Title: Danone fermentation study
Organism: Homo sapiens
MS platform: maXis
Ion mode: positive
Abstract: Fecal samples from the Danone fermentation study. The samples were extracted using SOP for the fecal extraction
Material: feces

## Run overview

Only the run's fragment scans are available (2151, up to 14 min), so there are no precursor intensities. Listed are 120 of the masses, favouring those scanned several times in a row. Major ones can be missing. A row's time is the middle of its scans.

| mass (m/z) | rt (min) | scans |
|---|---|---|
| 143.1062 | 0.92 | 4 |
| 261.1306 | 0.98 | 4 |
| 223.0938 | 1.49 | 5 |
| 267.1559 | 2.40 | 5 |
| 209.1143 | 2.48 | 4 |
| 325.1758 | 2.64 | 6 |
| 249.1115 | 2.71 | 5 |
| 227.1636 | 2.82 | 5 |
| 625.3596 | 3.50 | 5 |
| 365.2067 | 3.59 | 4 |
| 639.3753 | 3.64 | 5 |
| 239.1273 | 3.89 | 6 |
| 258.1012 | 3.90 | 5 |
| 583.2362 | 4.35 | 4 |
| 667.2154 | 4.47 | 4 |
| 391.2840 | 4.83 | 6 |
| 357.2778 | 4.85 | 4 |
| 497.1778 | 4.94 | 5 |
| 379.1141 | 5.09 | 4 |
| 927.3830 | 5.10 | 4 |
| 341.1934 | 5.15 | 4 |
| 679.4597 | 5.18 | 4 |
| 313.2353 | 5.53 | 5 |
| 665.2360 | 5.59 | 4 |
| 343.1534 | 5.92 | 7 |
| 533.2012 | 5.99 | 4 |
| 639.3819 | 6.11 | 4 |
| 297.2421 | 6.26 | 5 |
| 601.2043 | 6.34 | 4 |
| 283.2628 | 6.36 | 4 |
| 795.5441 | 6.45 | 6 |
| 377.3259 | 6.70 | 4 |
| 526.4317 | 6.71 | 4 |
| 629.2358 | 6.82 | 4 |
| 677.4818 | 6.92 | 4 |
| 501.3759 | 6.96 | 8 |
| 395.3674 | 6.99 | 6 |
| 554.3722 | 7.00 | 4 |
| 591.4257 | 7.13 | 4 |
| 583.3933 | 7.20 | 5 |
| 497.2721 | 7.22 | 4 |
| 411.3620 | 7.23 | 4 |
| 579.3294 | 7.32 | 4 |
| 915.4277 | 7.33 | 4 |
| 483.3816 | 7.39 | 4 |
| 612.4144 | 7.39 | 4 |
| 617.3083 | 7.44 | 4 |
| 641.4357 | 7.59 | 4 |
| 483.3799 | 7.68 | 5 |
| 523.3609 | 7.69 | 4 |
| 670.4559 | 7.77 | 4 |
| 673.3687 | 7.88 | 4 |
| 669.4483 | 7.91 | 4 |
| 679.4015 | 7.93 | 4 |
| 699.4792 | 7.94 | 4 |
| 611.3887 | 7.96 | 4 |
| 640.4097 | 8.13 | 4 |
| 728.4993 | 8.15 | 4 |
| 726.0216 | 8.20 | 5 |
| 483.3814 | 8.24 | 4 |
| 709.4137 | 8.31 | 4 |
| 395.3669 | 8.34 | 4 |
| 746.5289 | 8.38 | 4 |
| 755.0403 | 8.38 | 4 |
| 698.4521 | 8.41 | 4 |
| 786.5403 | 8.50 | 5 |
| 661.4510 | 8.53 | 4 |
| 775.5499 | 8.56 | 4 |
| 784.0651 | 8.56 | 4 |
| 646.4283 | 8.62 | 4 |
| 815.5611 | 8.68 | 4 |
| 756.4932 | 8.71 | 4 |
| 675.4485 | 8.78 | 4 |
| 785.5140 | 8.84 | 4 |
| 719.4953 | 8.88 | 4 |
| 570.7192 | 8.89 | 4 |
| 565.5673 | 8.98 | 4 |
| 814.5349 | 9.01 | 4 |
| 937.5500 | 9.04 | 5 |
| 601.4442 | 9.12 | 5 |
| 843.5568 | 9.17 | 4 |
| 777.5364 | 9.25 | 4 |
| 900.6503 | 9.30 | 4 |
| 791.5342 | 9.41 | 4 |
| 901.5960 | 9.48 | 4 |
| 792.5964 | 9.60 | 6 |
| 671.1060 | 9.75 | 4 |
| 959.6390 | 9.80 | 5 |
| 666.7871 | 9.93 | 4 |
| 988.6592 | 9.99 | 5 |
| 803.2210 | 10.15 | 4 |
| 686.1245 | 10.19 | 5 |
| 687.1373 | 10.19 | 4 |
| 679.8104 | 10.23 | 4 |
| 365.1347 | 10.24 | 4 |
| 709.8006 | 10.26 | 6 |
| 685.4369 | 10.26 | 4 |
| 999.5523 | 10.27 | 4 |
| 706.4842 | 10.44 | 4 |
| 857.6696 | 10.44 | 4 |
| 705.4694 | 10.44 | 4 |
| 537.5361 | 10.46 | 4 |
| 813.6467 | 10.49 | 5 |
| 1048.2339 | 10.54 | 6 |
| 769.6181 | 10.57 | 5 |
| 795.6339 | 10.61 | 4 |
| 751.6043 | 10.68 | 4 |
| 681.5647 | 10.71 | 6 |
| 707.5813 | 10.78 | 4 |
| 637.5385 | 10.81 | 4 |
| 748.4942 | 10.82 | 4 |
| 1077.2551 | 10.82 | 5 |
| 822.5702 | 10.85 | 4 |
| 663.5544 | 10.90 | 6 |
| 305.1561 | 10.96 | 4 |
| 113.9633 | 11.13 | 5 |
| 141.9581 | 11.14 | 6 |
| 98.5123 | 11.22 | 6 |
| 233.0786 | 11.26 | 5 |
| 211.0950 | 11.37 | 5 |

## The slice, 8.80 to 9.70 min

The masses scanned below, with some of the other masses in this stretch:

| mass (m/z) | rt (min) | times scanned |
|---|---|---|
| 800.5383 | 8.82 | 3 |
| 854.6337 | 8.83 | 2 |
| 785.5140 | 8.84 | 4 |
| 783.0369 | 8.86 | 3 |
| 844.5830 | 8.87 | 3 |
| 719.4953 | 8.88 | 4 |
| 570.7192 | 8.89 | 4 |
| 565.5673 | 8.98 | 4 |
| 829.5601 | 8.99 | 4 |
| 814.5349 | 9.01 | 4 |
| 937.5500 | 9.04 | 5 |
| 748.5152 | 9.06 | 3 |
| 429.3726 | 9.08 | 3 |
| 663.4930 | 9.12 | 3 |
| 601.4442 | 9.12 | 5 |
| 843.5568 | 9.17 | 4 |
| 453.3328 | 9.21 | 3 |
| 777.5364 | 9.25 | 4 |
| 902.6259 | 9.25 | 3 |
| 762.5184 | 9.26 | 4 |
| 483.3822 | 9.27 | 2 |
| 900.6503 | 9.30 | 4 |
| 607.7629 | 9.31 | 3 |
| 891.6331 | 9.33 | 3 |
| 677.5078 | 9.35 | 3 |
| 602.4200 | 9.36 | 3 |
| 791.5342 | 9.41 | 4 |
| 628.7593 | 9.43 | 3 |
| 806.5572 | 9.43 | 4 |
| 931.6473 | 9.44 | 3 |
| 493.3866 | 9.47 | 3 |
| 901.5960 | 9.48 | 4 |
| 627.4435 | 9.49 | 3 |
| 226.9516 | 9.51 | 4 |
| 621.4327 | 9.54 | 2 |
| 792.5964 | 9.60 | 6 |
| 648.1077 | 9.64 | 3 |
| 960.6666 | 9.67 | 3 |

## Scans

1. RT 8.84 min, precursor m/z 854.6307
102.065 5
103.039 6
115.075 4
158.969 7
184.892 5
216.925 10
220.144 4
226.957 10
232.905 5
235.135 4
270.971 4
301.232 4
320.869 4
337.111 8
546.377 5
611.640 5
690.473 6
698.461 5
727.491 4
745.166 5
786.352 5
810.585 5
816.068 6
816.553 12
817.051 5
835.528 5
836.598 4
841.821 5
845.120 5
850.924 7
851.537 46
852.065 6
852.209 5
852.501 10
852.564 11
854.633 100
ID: Tentative composition C46H89NNaO11+. Another ion of the same compound would help confirm this.

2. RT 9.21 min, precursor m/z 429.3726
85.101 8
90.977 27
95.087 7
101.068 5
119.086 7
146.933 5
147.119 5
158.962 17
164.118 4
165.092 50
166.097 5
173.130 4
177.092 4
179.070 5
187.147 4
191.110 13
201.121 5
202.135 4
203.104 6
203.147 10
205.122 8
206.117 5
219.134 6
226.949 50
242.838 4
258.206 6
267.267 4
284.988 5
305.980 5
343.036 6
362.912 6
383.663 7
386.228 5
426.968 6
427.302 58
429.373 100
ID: Tentative composition C29H49O2+.

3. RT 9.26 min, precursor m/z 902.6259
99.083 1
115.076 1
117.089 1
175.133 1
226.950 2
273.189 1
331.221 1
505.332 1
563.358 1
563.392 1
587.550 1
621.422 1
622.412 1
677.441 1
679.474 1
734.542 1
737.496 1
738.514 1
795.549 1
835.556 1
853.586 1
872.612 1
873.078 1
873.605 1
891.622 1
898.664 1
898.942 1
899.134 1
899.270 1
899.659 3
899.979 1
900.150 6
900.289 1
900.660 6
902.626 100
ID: Mass differences fit CH2O to 872.612. Small ions: 115.076 C6H11O2+. No formula scored well. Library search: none.

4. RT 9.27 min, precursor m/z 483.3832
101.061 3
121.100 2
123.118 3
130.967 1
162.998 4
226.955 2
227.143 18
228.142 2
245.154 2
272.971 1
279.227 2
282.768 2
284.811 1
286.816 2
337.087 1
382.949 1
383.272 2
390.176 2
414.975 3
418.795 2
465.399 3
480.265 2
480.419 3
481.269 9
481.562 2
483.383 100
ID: Tentative composition C32H51O3+.

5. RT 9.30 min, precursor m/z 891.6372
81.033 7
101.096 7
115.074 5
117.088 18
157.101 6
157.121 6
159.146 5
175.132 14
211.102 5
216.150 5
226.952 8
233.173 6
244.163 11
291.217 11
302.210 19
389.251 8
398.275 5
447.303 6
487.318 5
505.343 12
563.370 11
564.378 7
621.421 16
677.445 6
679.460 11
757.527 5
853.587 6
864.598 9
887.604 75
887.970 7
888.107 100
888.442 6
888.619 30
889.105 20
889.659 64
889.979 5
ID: Small ions: 157.101 C12H13+, 101.096 C6H13O+. No formula scored well. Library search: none.

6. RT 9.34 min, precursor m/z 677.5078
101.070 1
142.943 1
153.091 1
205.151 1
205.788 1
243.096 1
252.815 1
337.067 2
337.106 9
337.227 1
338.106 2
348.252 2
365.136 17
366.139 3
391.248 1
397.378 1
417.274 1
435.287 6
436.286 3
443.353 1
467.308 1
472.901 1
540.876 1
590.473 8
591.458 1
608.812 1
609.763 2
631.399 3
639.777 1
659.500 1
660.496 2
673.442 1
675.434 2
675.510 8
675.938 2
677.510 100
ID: Tentative composition C37H70N2NaO7+. This scan alone may not settle the call.

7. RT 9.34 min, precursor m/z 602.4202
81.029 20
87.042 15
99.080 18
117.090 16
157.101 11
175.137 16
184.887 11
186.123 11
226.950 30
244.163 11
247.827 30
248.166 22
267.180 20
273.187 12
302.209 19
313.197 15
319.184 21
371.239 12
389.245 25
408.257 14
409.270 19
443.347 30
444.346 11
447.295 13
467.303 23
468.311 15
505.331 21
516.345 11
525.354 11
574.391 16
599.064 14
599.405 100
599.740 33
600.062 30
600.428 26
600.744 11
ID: Small ions: 157.101 C12H13+, 99.080 C6H11O+. No formula scored well. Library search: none.

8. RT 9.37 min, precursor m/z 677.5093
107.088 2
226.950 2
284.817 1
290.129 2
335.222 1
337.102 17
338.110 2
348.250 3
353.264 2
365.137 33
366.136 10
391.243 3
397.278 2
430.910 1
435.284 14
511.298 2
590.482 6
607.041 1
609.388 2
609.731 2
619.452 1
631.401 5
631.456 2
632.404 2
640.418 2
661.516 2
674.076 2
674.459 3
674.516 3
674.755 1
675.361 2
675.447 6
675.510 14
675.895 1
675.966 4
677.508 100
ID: The ion is C37H70N2NaO7+. Another ion of the same compound would help confirm this.

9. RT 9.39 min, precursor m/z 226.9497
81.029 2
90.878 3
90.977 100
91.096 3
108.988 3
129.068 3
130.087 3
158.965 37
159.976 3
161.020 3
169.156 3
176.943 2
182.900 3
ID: Reads as salt cluster ion. This scan alone may not settle the call. Confidence 0.94.

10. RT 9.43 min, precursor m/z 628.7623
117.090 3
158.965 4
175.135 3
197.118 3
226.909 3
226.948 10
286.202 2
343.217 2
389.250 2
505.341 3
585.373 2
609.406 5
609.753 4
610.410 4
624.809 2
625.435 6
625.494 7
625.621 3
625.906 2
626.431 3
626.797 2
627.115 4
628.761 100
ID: Reads as inorganic or metal-containing ion. This scan alone may not settle the call. Confidence 0.77.

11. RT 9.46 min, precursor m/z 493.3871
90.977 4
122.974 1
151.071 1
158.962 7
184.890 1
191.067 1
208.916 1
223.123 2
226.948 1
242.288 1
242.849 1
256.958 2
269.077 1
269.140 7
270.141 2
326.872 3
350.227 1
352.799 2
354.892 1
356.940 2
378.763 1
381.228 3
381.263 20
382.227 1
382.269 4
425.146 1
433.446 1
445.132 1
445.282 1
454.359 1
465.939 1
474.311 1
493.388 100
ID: Tentative composition C28H54NaO5+. This scan alone may not settle the call.

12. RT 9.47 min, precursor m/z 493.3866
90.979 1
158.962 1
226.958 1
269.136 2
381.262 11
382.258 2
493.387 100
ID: Ion C28H54NaO5+, likely [M+Na]+ of C28H54O5; structure open. Confidence 0.82.
Peak assignments:
  269.136: C12H22NaO5+
  381.262: C20H38NaO5+
  493.387: C28H54NaO5+ precursor
Possible structures for C28H54O5 [M+Na]+ (probability):
  2-ethylhexyl 6-[6-(2-ethylhexoxy)-6-oxohexoxy]hexanoate, CCCCC(CC)COC(=O)CCCCCOCCCCCC(=O)OCC(CC)CCCC: 21%
  CCCCC(CC)COC(=O)CC(OCC(CC)CCCC)C(=O)OCC(CC)CCCC (in silico): 3%
  other: 76%

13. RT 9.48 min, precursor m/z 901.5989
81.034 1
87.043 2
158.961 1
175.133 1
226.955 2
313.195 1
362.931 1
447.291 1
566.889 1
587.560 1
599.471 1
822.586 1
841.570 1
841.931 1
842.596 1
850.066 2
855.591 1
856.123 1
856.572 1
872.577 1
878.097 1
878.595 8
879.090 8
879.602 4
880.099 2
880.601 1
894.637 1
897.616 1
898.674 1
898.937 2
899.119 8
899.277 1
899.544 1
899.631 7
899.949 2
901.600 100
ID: Mass differences fit CH2O2 to 855.591. Small ions: 87.043 C4H7O2+, 81.034 C5H5O+. No formula scored well. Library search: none.

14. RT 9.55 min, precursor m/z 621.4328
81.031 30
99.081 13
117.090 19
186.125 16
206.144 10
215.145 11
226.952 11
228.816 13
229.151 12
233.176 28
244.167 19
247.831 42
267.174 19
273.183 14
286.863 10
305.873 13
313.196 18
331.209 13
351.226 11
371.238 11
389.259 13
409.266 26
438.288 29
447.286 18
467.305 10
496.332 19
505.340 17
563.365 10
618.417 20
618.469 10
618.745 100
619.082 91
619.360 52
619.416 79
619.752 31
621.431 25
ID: Small ions: 99.081 C6H11O+. No formula scored well. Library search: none.

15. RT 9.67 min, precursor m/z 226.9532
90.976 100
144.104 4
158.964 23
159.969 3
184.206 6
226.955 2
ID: Reads as salt cluster ion. Confidence 0.97.

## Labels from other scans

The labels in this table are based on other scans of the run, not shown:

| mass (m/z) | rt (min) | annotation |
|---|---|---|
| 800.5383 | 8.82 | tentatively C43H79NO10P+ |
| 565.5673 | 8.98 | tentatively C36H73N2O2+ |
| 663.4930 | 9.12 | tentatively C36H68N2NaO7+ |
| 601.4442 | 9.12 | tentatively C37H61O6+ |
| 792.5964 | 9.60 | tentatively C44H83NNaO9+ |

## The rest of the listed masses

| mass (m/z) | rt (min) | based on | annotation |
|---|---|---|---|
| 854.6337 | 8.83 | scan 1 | tentatively C46H89NNaO11+ |
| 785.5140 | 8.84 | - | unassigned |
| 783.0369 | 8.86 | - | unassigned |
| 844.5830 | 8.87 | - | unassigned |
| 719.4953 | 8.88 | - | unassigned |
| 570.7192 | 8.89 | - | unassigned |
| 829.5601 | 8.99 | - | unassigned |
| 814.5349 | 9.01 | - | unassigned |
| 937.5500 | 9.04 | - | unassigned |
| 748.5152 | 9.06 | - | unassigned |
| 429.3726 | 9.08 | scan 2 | tentatively C29H49O2+ |
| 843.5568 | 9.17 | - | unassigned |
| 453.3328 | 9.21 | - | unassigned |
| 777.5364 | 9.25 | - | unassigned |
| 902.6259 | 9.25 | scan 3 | unassigned |
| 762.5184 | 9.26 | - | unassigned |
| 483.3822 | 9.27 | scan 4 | tentatively C32H51O3+ |
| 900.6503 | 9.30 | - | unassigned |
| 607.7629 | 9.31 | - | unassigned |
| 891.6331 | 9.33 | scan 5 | unassigned |
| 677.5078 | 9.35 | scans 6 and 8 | tentatively C37H70N2NaO7+ |
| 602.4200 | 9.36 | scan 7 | unassigned |
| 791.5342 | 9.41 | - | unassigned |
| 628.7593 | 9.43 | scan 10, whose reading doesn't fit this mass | unassigned |
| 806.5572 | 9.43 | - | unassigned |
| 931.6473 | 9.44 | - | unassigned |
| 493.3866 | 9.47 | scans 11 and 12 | probably C28H54O5 [M+Na]+ |
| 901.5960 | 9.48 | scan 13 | unassigned |
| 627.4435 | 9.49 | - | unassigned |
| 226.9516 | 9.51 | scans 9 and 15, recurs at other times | probably a salt cluster ion (perhaps background, or a peak's tail) |
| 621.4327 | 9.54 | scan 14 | unassigned |
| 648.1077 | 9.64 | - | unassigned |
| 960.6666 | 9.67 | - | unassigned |